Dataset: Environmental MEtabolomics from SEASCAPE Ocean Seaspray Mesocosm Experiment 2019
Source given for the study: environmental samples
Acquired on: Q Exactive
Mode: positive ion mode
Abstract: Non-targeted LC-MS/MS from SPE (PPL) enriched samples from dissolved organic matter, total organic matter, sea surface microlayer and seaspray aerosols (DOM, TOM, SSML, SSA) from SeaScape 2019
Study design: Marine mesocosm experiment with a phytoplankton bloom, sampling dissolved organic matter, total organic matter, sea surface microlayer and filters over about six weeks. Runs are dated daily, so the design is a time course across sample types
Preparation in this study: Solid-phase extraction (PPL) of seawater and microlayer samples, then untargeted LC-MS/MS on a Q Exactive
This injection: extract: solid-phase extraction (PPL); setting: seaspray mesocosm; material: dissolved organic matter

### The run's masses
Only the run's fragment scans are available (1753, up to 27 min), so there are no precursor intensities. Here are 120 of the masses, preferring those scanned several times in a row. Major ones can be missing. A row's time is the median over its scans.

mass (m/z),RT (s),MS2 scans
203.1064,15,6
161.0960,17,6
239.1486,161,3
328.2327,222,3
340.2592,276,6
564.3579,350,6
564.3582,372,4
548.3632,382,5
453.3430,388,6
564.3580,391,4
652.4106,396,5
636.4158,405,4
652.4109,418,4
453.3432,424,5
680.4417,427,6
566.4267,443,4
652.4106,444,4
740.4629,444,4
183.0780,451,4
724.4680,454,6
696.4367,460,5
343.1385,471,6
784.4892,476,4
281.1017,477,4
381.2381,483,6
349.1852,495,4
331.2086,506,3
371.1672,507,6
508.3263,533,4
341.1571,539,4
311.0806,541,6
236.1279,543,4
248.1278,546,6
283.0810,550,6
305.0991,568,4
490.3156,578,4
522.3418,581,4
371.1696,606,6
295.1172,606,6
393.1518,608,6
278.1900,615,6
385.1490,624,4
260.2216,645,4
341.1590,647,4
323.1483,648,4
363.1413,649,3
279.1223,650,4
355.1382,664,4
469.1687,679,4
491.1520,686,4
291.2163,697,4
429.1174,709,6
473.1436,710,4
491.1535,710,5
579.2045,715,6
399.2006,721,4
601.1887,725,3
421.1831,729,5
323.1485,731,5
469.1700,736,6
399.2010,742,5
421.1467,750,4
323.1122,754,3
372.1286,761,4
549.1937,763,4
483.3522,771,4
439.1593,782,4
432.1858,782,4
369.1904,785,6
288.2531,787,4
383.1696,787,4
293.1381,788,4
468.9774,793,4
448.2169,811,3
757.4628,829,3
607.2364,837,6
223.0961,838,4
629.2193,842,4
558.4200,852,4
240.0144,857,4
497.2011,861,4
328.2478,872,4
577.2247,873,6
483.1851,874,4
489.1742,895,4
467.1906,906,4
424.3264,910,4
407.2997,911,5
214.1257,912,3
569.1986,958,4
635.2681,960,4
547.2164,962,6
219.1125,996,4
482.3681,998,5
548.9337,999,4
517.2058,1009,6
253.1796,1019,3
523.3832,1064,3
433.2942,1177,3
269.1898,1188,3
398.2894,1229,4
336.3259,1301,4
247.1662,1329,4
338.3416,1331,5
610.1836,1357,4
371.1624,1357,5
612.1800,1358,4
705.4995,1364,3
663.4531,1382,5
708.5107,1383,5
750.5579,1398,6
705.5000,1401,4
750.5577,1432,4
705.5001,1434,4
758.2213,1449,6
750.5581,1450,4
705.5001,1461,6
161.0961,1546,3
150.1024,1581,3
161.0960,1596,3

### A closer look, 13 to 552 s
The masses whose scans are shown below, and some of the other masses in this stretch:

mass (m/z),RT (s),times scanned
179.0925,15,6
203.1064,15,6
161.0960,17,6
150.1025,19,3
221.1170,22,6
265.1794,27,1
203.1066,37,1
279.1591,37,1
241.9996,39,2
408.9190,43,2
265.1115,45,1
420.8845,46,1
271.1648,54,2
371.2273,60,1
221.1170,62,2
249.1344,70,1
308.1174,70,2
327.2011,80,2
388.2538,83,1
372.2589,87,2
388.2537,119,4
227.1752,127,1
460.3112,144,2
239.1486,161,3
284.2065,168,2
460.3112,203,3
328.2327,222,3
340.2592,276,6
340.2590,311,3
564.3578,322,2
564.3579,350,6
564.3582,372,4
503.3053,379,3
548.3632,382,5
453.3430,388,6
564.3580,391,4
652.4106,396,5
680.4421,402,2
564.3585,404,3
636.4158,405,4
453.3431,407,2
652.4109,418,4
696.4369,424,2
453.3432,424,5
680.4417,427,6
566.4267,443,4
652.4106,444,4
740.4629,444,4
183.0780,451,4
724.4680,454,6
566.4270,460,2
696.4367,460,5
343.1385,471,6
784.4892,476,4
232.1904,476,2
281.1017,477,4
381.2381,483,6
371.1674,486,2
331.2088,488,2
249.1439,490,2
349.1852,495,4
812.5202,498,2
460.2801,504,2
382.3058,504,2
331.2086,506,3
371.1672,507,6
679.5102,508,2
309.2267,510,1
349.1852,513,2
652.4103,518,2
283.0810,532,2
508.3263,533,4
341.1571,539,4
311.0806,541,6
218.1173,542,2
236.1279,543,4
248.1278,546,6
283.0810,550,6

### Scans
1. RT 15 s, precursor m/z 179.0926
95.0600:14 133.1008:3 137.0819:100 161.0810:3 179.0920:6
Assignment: The ion is C8H11N4O+. (p = 1.00).
Peak formulas, by exact mass:
  95.0600 C5H7N2+ (loss of C3H4N2O)
  137.0819 C6H9N4+ (loss of C2H2O)
  179.0920 precursor

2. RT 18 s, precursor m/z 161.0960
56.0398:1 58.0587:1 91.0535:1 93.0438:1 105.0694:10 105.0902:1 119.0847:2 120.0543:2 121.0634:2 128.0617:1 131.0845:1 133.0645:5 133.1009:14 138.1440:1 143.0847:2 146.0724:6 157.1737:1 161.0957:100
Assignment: The ion is C11H13O+. (p = 1.00).
Peak formulas, by exact mass:
  91.0535 C7H7+ (loss of C4H6O)
  105.0694 C8H9+ (loss of C3H4O)
  119.0847 C9H11+ (loss of C2H2O)
  131.0845 C10H11+ (loss of CH2O)
  133.0645 C9H9O+ (loss of C2H4)
  133.1009 C10H13+ (loss of CO)
  143.0847 C11H11+ (loss of H2O)
  146.0724 C10H10O+•
  161.0957 precursor
Chance of each structure:
  0.04 2,8-dimethyl-3,4-dihydro-2H-chromen-4-ol, Cc1cccc2c1OC(C)CC2O as [M+H-H2O]+
  0.03 2,6-dimethyl-2H-chromene, Cc1ccc2c(c1)C=CC(C)O2 as [M+H]+
  0.03 2,7-dimethyl-2H-chromene, Cc1ccc2c(c1)OC(C)C=C2 as [M+H]+
  0.03 Cc1ccc2c(c1)C(O)C(C)CO2 as [M+H-H2O]+ (in silico)
  0.87 none of these

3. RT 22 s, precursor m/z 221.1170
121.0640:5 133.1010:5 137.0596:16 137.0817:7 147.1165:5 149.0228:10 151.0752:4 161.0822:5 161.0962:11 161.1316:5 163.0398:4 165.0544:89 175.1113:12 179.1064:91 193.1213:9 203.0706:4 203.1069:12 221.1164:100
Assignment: The ion is C13H17O3+. (p = 1.00).
Peak formulas, by exact mass:
  121.0640 C8H9O+
  133.1010 C10H13+ (loss of C3H4O3)
  137.0596 C8H9O2+ (loss of C5H8O)
  147.1165 C11H15+ (loss of C2H2O3)
  149.0228 C8H5O3+ (loss of C5H12)
  151.0752 C9H11O2+ (loss of C4H6O)
  161.0962 C11H13O+ (loss of C2H4O2)
  165.0544 C9H9O3+ (loss of C4H8)
  175.1113 C12H15O+ (loss of CH2O2)
  179.1064 C11H15O2+ (loss of C2H2O)
  193.1213 C12H17O2+ (loss of CO)
  203.1069 C13H15O2+ (loss of H2O)
  221.1164 precursor

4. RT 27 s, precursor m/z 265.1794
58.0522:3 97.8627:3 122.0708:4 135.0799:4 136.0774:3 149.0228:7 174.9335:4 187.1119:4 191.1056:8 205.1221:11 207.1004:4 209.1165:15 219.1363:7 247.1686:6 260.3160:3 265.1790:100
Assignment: The ion is C16H25O3+. (p = 0.96).
Peak formulas, by exact mass:
  135.0799 C9H11O+
  187.1119 C13H15O+
  191.1056 C12H15O2+ (loss of C4H10O)
  205.1221 C13H17O2+ (loss of C3H8O)
  207.1004 C12H15O3+ (loss of C4H10)
  209.1165 C12H17O3+ (loss of C4H8)
  247.1686 C16H23O2+ (loss of H2O)
  265.1790 precursor

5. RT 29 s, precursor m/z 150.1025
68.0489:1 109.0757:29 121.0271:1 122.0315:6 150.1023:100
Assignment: The ion is C8H12N3+. (p = 0.99).
Peak formulas, by exact mass:
  109.0757 C6H9N2+ (loss of C2H3N)
  150.1023 precursor

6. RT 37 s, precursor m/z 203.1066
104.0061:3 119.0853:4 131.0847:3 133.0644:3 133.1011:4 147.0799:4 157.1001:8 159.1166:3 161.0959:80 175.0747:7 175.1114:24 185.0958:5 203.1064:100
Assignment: The ion is C13H15O2+. (p = 1.00).
Peak formulas, by exact mass:
  119.0853 C9H11+ (loss of C4H4O2)
  133.1011 C10H13+ (loss of C3H2O2)
  147.0799 C10H11O+ (loss of C3H4O)
  157.1001 C12H13+ (loss of CH2O2)
  159.1166 C12H15+ (loss of CO2)
  161.0959 C11H13O+ (loss of C2H2O)
  175.0747 C11H11O2+ (loss of C2H4)
  175.1114 C12H15O+ (loss of CO)
  185.0958 C13H13O+ (loss of H2O)
  203.1064 precursor

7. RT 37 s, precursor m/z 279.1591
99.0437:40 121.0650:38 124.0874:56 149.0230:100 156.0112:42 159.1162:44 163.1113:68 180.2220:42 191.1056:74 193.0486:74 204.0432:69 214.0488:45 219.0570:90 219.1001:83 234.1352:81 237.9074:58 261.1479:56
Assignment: The ion is C16H23O4+. (p = 0.98).
Peak formulas, by exact mass:
  99.0437 C5H7O2+
  121.0650 C8H9O+
  149.0230 C8H5O3+
  159.1162 C12H15+
  163.1113 C11H15O+
  191.1056 C12H15O2+ (loss of C4H8O2)
  193.0486 C10H9O4+ (loss of C6H14)
  261.1479 C16H21O3+ (loss of H2O)

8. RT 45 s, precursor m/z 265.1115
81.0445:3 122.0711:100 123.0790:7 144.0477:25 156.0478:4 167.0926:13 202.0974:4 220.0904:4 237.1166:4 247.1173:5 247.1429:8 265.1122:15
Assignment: The ion is C12H17N4OS+. (p = 1.00). Likely class: Diazines.
Peak formulas, by exact mass:
  122.0711 C6H8N3+
  144.0477 C6H10NOS+
  167.0926 C7H11N4O+ (loss of C5H6S)
  237.1166 C11H17N4S+ (loss of CO)
  265.1122 precursor

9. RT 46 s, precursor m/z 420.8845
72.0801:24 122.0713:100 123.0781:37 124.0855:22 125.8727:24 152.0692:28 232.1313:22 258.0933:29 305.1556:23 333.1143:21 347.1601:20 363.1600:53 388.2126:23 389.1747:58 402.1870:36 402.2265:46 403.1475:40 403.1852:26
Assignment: Likely inorganic or metal-containing ion. This scan alone may not settle the call. (p = 0.78)

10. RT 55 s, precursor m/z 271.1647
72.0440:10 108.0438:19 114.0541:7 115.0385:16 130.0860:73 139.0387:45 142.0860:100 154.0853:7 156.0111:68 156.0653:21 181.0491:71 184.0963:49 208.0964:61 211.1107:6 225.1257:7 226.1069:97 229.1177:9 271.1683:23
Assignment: The ion is C13H23N2O4+. (p = 0.95).
Peak formulas, by exact mass:
  72.0440 C3H6NO+
  108.0438 C6H6NO+
  114.0541 C5H8NO2+
  115.0385 C5H7O3+
  130.0860 C6H12NO2+
  139.0387 C7H7O3+
  142.0860 C7H12NO2+
  154.0853 C8H12NO2+
  156.0653 C7H10NO3+
  184.0963 C9H14NO3+ (loss of C4H9NO)
  208.0964 C11H14NO3+
  226.1069 C11H16NO4+ (loss of C2H7N)
  229.1177 C10H17N2O4+ (loss of C3H6)
Chance of each structure for C13H22N2O4 [M+H]+:
  0.06 2,4-diacetyl-N,N'-diethylpentanediamide, CCNC(=O)C(CC(C(C)=O)C(=O)NCC)C(C)=O
  0.06 CN(C)C(=O)CC(=O)CCCC(=O)CC(=O)N(C)C (in silico)
  0.88 none of these

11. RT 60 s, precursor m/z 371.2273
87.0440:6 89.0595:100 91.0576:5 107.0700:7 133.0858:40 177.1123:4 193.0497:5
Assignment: Octaethylene glycol, OCCOCCOCCOCCOCCOCCOCCOCCO or a close isomer (C16H34O9, [M+H]+). (p = 0.91). Likely class: Organooxygen compounds.
Peak formulas, by exact mass:
  87.0440 C4H7O2+
  89.0595 C4H9O2+
  107.0700 C4H11O3+
  133.0858 C6H13O3+
Chance of each structure for C16H34O9 [M+H]+:
  0.45 Octaethylene glycol, OCCOCCOCCOCCOCCOCCOCCOCCO
  0.55 none of these

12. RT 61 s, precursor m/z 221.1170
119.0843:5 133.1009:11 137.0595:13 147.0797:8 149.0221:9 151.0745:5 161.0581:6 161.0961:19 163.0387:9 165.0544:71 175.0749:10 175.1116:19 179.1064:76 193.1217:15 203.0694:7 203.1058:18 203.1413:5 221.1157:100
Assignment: The ion is C13H17O3+. (p = 1.00).
Peak formulas, by exact mass:
  133.1009 C10H13+ (loss of C3H4O3)
  137.0595 C8H9O2+ (loss of C5H8O)
  147.0797 C10H11O+ (loss of C3H6O2)
  149.0221 C8H5O3+ (loss of C5H12)
  151.0745 C9H11O2+ (loss of C4H6O)
  161.0961 C11H13O+ (loss of C2H4O2)
  163.0387 C9H7O3+ (loss of C4H10)
  165.0544 C9H9O3+ (loss of C4H8)
  175.0749 C11H11O2+ (loss of C2H6O)
  175.1116 C12H15O+ (loss of CH2O2)
  179.1064 C11H15O2+ (loss of C2H2O)
  193.1217 C12H17O2+ (loss of CO)
  203.1058 C13H15O2+ (loss of H2O)
  221.1157 precursor

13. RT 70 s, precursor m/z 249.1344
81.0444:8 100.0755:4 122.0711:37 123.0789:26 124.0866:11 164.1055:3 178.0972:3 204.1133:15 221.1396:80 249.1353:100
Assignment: The ion is C12H17N4O2+. (p = 0.98). Likely class: Diazines.
Peak formulas, by exact mass:
  81.0444 C4H5N2+
  100.0755 C5H10NO+
  122.0711 C6H8N3+
  123.0789 C6H9N3+•
  124.0866 C6H10N3+
  204.1133 C11H14N3O+ (loss of CH3NO)
  249.1353 precursor

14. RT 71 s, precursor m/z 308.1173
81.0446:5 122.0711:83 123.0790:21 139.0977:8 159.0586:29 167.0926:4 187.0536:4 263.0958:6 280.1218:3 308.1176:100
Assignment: The ion is C13H18N5O2S+. (p = 0.91).
Peak formulas, by exact mass:
  81.0446 C4H5N2+
  122.0711 C6H8N3+
  123.0790 C6H9N3+•
  139.0977 C6H11N4+
  159.0586 C6H11N2OS+
  167.0926 C7H11N4O+
  187.0536 C7H11N2O2S+
  263.0958 C12H15N4OS+ (loss of CH3NO)
  308.1176 precursor

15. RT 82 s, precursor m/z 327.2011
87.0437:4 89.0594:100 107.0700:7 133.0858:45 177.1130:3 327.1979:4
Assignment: heptaethylene glycol, OCCOCCOCCOCCOCCOCCOCCO or a close isomer (C14H30O8, [M+H]+). (p = 0.92). Likely class: Organooxygen compounds.
Peak formulas, by exact mass:
  89.0594 C4H9O2+
  107.0700 C4H11O3+
  133.0858 C6H13O3+
  327.1979 precursor
Chance of each structure for C14H30O8 [M+H]+:
  0.44 heptaethylene glycol, OCCOCCOCCOCCOCCOCCOCCO
  0.56 none of these

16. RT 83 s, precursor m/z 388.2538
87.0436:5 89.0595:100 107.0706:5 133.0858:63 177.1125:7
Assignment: Best structure, with high confidence: Octaethylene glycol, OCCOCCOCCOCCOCCOCCOCCOCCO (C16H34O9, [M+NH4]+). (p = 0.91). Likely class: Organooxygen compounds.
Peak formulas, by exact mass:
  87.0436 C4H7O2+
  89.0595 C4H9O2+ from *CCOCCO
  107.0706 C4H11O3+ from *OCCOCCO
  133.0858 C6H13O3+ from *CCOCCOCCO
  177.1125 C8H17O4+ from *CCOCCOCCOCCO
Chance of each structure for C16H34O9 [M+NH4]+:
  0.91 Octaethylene glycol, OCCOCCOCCOCCOCCOCCOCCOCCO
  0.09 none of these

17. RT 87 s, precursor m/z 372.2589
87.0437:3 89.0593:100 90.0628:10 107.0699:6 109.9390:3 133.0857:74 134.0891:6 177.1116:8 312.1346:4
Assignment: Ion C16H38NO8+, likely [M+NH4]+ of C16H34O8; structure open. (p = 0.97).
Peak formulas, by exact mass:
  89.0593 C4H9O2+
  107.0699 C4H11O3+
  133.0857 C6H13O3+
  177.1116 C8H17O4+

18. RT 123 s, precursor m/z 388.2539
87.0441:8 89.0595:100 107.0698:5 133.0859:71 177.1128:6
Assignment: Best structure, with high confidence: Octaethylene glycol, OCCOCCOCCOCCOCCOCCOCCOCCO (C16H34O9, [M+NH4]+). (p = 0.90).
Peak formulas, by exact mass:
  87.0441 C4H7O2+
  89.0595 C4H9O2+ from *CCOCCO
  107.0698 C4H11O3+ from *OCCOCCO
  133.0859 C6H13O3+ from *CCOCCOCCO
  177.1128 C8H17O4+ from *CCOCCOCCOCCO
Chance of each structure for C16H34O9 [M+NH4]+:
  0.90 Octaethylene glycol, OCCOCCOCCOCCOCCOCCOCCOCCO
  0.10 none of these

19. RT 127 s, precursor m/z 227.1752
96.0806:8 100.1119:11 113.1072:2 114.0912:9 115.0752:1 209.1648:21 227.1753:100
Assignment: The ion is C12H23N2O2+. (p = 0.99).
Peak formulas, by exact mass:
  96.0806 C6H10N+
  100.1119 C6H14N+
  113.1072 C6H13N2+
  114.0912 C6H12NO+
  115.0752 C6H11O2+
  209.1648 C12H21N2O+ (loss of H2O)
  227.1753 precursor

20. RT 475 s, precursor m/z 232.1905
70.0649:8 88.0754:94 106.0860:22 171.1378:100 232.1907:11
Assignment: Level 3: related to the [M+H]+ ion of Lauryl diethanolamide, CCCCCCCCCCCC(=O)N(CCO)CCO, with -C4H8 (-56.0626 Da). So [M+H]+ of C12H25NO3. Reads as C4H8 fewer (shorter chain). The scaffold is a hypothesis.
Peak formulas, by exact mass:
  70.0649 C4H8N+
  88.0754 C4H10NO+
  106.0860 C4H12NO2+
  171.1378 C10H19O2+ (loss of C2H7NO)
  232.1907 precursor

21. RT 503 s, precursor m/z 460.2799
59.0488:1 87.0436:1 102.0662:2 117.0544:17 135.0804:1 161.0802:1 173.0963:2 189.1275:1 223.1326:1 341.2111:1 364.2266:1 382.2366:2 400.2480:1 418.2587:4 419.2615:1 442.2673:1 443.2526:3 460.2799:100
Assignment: The ion is C25H38N3O5+. (p = 0.97).
Peak formulas, by exact mass:
  59.0488 C3H7O+
  87.0436 C4H7O2+
  102.0662 C3H8N3O+
  117.0544 C5H9O3+
  135.0804 C9H11O+
  161.0802 C7H13O4+
  173.0963 C12H13O+
  189.1275 C13H17O+
  223.1326 C13H19O3+
  341.2111 C22H29O3+
  364.2266 C24H30NO2+
  382.2366 C24H32NO3+ (loss of CH6N2O2)
  400.2480 C24H34NO4+ (loss of CH4N2O)
  418.2587 C24H36NO5+ (loss of CH2N2)
  443.2526 C25H35N2O5+ (loss of NH3)
  460.2799 precursor

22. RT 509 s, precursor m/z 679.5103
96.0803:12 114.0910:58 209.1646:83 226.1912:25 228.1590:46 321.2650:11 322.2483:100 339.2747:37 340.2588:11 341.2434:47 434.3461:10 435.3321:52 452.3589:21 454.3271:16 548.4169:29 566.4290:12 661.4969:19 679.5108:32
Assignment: Tentative composition C36H67N6O6+. This scan alone may not settle the call. (p = 0.79).
Peak formulas, by exact mass:
  96.0803 C6H10N+
  114.0910 C6H12NO+
  209.1646 C12H21N2O+
  226.1912 C12H24N3O+
  228.1590 C12H22NO3+
  321.2650 C18H33N4O+
  322.2483 C18H32N3O2+
  339.2747 C18H35N4O2+
  340.2588 C18H34N3O3+
  434.3461 C23H48NO6+
  435.3321 C24H43N4O3+
  452.3589 C24H46N5O3+
  454.3271 C24H44N3O5+
  548.4169 C30H54N5O4+
  679.5108 precursor

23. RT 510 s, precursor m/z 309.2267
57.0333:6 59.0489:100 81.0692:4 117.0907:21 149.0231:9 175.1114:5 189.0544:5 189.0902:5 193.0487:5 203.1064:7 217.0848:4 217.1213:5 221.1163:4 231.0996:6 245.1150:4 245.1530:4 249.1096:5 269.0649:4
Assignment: [M+H]+ of C15H32O6; a weak lead is PPG (5), CC(O)COC(C)COC(C)COC(C)COC(C)CO or something close to it. (p = 0.65). Likely class: Organooxygen compounds.
Peak formulas, by exact mass:
  57.0333 C3H5O+
  59.0489 C3H7O+
  117.0907 C6H13O2+
Chance of each structure for C15H32O6 [M+H]+:
  0.47 PPG (5), CC(O)COC(C)COC(C)COC(C)COC(C)CO
  0.13 CC(O)COC(C)COCC(C)OCC(C)OCC(C)O
  0.40 none of these

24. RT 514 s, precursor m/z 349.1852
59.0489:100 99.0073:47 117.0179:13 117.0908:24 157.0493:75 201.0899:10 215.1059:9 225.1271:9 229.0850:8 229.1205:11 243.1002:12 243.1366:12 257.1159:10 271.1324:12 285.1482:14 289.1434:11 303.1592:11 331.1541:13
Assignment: Ion C16H29O8+, likely [M+H]+ of C16H28O8; structure open. (p = 0.90).
Peak formulas, by exact mass:
  59.0489 C3H7O+
  99.0073 C4H3O3+
  117.0179 C4H5O4+
  117.0908 C6H13O2+
  157.0493 C7H9O4+
  201.0899 C13H13O2+
  215.1059 C14H15O2+

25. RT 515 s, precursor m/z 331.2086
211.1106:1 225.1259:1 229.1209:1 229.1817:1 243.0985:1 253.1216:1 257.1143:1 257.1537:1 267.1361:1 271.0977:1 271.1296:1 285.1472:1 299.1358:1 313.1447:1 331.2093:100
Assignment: Appears at about the same time as scan 23, and together they fit one molecule, C15H32O6, as [M+H]+ there and [M+Na]+ here. So this ion is probably C15H32NaO6+.

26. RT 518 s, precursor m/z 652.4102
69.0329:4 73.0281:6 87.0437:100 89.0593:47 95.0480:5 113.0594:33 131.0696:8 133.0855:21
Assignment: [M+NH4]+ of C28H58O15; best candidate, uncertain: HO-PEG14-OH, OCCOCCOCCOCCOCCOCCOCCOCCOCCOCCOCCOCCOCCOCCO. (p = 0.69). Likely class: Organooxygen compounds.
Peak formulas, by exact mass:
  73.0281 C3H5O2+
  87.0437 C4H7O2+
  89.0593 C4H9O2+
  95.0480 C6H7O+
  113.0594 C6H9O2+
  131.0696 C6H11O3+
  133.0855 C6H13O3+
Chance of each structure for C28H58O15 [M+NH4]+:
  0.69 HO-PEG14-OH, OCCOCCOCCOCCOCCOCCOCCOCCOCCOCCOCCOCCOCCOCCO
  0.31 none of these

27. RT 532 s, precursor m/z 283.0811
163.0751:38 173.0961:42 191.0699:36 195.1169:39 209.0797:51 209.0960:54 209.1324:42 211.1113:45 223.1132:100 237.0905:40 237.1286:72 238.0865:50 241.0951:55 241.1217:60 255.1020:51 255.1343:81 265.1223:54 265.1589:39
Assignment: The ion is C13H15O7+. This scan alone may not settle the call.

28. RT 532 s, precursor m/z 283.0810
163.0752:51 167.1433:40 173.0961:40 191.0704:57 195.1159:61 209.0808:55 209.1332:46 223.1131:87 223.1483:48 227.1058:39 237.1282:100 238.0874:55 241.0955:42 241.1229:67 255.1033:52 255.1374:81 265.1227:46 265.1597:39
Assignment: The ion is C13H15O7+. This scan alone may not settle the call.

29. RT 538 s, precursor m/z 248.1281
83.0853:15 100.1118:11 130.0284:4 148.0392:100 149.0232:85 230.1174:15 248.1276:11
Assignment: Likely 2-(cyclohexylcarbamoyl)benzoic acid, O=C(O)c1ccccc1C(=O)NC1CCCCC1 (C14H17NO3, [M+H]+). (p = 0.76). Likely class: Benzene and substituted derivatives.
Peak formulas, by exact mass:
  83.0853 C6H11+ from *C1CCCCC1
  100.1118 C6H14N+ from *NC1CCCCC1
  148.0392 C8H6NO2+
  149.0232 C8H5O3+ from *C(=O)c1ccccc1C(=O)O
  230.1174 C14H16NO2+ (loss of H2O)
  248.1276 precursor
Chance of each structure for C14H17NO3 [M+H]+:
  0.76 2-(cyclohexylcarbamoyl)benzoic acid, O=C(O)c1ccccc1C(=O)NC1CCCCC1
  0.24 none of these

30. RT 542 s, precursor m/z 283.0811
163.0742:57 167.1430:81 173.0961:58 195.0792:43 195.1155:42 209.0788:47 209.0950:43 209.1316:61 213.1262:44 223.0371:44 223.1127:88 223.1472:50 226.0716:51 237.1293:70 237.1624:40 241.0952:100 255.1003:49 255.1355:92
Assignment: The ion is C13H15O7+. This scan alone may not settle the call.

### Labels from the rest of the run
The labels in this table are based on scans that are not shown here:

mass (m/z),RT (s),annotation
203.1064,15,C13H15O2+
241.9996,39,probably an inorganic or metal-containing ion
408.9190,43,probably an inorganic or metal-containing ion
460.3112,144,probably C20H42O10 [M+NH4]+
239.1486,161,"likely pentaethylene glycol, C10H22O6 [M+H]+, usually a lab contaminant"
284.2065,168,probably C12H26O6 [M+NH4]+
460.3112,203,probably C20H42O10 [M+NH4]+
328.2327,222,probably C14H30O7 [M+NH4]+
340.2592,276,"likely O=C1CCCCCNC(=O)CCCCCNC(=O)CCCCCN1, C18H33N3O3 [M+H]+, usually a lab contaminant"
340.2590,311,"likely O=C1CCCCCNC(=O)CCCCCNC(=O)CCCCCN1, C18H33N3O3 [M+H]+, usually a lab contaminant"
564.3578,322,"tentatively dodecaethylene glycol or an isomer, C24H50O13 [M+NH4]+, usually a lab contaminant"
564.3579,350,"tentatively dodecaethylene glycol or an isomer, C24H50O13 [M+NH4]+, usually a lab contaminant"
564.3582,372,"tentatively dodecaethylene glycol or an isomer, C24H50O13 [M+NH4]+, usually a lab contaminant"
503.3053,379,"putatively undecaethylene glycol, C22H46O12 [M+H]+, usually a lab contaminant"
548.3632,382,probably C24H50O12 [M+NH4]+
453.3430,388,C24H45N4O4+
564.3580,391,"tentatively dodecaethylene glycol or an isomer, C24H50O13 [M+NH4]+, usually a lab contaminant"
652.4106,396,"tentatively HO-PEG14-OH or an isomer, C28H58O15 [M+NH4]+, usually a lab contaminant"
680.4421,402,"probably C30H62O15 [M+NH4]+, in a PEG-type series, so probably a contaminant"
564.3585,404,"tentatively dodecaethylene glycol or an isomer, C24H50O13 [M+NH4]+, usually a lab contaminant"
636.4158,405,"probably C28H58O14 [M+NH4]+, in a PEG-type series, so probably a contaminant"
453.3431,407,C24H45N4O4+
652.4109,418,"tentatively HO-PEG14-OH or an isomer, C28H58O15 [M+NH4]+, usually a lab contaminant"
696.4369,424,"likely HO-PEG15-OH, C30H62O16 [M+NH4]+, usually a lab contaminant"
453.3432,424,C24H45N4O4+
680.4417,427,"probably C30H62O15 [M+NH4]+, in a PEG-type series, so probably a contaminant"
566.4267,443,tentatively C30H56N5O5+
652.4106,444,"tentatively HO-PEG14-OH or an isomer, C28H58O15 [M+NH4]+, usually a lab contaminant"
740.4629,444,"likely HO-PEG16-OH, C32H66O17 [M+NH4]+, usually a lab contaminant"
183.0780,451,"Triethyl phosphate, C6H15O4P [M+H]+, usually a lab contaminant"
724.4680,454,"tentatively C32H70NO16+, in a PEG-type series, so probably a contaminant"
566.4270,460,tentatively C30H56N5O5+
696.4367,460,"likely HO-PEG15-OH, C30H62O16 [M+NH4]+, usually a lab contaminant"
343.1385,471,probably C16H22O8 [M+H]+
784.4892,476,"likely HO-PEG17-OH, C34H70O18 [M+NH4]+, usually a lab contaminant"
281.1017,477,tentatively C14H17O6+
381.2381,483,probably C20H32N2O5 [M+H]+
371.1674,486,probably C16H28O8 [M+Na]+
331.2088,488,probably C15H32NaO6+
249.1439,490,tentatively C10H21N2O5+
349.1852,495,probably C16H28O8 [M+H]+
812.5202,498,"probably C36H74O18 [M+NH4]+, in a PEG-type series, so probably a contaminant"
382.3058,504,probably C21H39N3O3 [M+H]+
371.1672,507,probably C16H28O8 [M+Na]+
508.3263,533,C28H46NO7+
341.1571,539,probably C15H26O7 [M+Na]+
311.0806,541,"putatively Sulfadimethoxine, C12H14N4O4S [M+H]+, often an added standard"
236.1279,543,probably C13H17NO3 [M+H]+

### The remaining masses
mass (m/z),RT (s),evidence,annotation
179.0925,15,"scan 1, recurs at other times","C8H11N4O+ (perhaps background, or a peak's tail)"
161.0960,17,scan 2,C11H13O+
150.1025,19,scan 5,C8H12N3+
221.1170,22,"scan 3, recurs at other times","C13H17O3+ (perhaps background, or a peak's tail)"
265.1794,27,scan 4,C16H25O3+
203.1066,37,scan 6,C13H15O2+
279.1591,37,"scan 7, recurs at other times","C16H23O4+ (perhaps background, or a peak's tail)"
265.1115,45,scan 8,C12H17N4OS+
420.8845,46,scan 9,probably an inorganic or metal-containing ion
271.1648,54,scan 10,C13H23N2O4+
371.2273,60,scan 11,"Octaethylene glycol or an isomer, C16H34O9 [M+H]+, usually a lab contaminant"
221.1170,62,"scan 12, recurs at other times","C13H17O3+ (perhaps background, or a peak's tail)"
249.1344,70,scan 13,C12H17N4O2+
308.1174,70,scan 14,C13H18N5O2S+
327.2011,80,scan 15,"heptaethylene glycol or an isomer, C14H30O8 [M+H]+, usually a lab contaminant"
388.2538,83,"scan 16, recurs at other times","Octaethylene glycol, C16H34O9 [M+NH4]+, usually a lab contaminant (perhaps background, or a peak's tail)"
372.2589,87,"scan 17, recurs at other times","probably C16H34O8 [M+NH4]+ (perhaps background, or a peak's tail)"
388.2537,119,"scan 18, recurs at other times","Octaethylene glycol, C16H34O9 [M+NH4]+, usually a lab contaminant (perhaps background, or a peak's tail)"
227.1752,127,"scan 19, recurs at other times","C12H23N2O2+ (perhaps background, or a peak's tail)"
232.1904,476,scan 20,probably C12H25NO3 [M+H]+
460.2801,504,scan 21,C25H38N3O5+
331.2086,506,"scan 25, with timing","probably [M+Na]+ of the molecule that gives 309.2267 (tentatively PPG (5) or an isomer), usually a lab contaminant"
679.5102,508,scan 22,tentatively C36H67N6O6+
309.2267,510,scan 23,"tentatively PPG (5) or an isomer, C15H32O6 [M+H]+, usually a lab contaminant"
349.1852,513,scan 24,probably C16H28O8 [M+H]+
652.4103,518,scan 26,"tentatively HO-PEG14-OH, C28H58O15 [M+NH4]+, usually a lab contaminant"
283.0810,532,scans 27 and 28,probably C13H15O7+
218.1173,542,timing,probably [M+H-H2O]+ of the molecule that gives 236.1279 (C13H17NO3)
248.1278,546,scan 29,"likely 2-(cyclohexylcarbamoyl)benzoic acid, C14H17NO3 [M+H]+"
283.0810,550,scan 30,probably C13H15O7+

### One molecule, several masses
- At 510 s, 2 masses probably come from one molecule, tentatively PPG (5) or an isomer (C15H32O6), usually a lab contaminant: 309.2267 [M+H]+ and 331.2086 [M+Na]+.
- At 543 s, 2 masses probably come from one molecule, C13H17NO3: 236.1279 [M+H]+ and 218.1173 [M+H-H2O]+.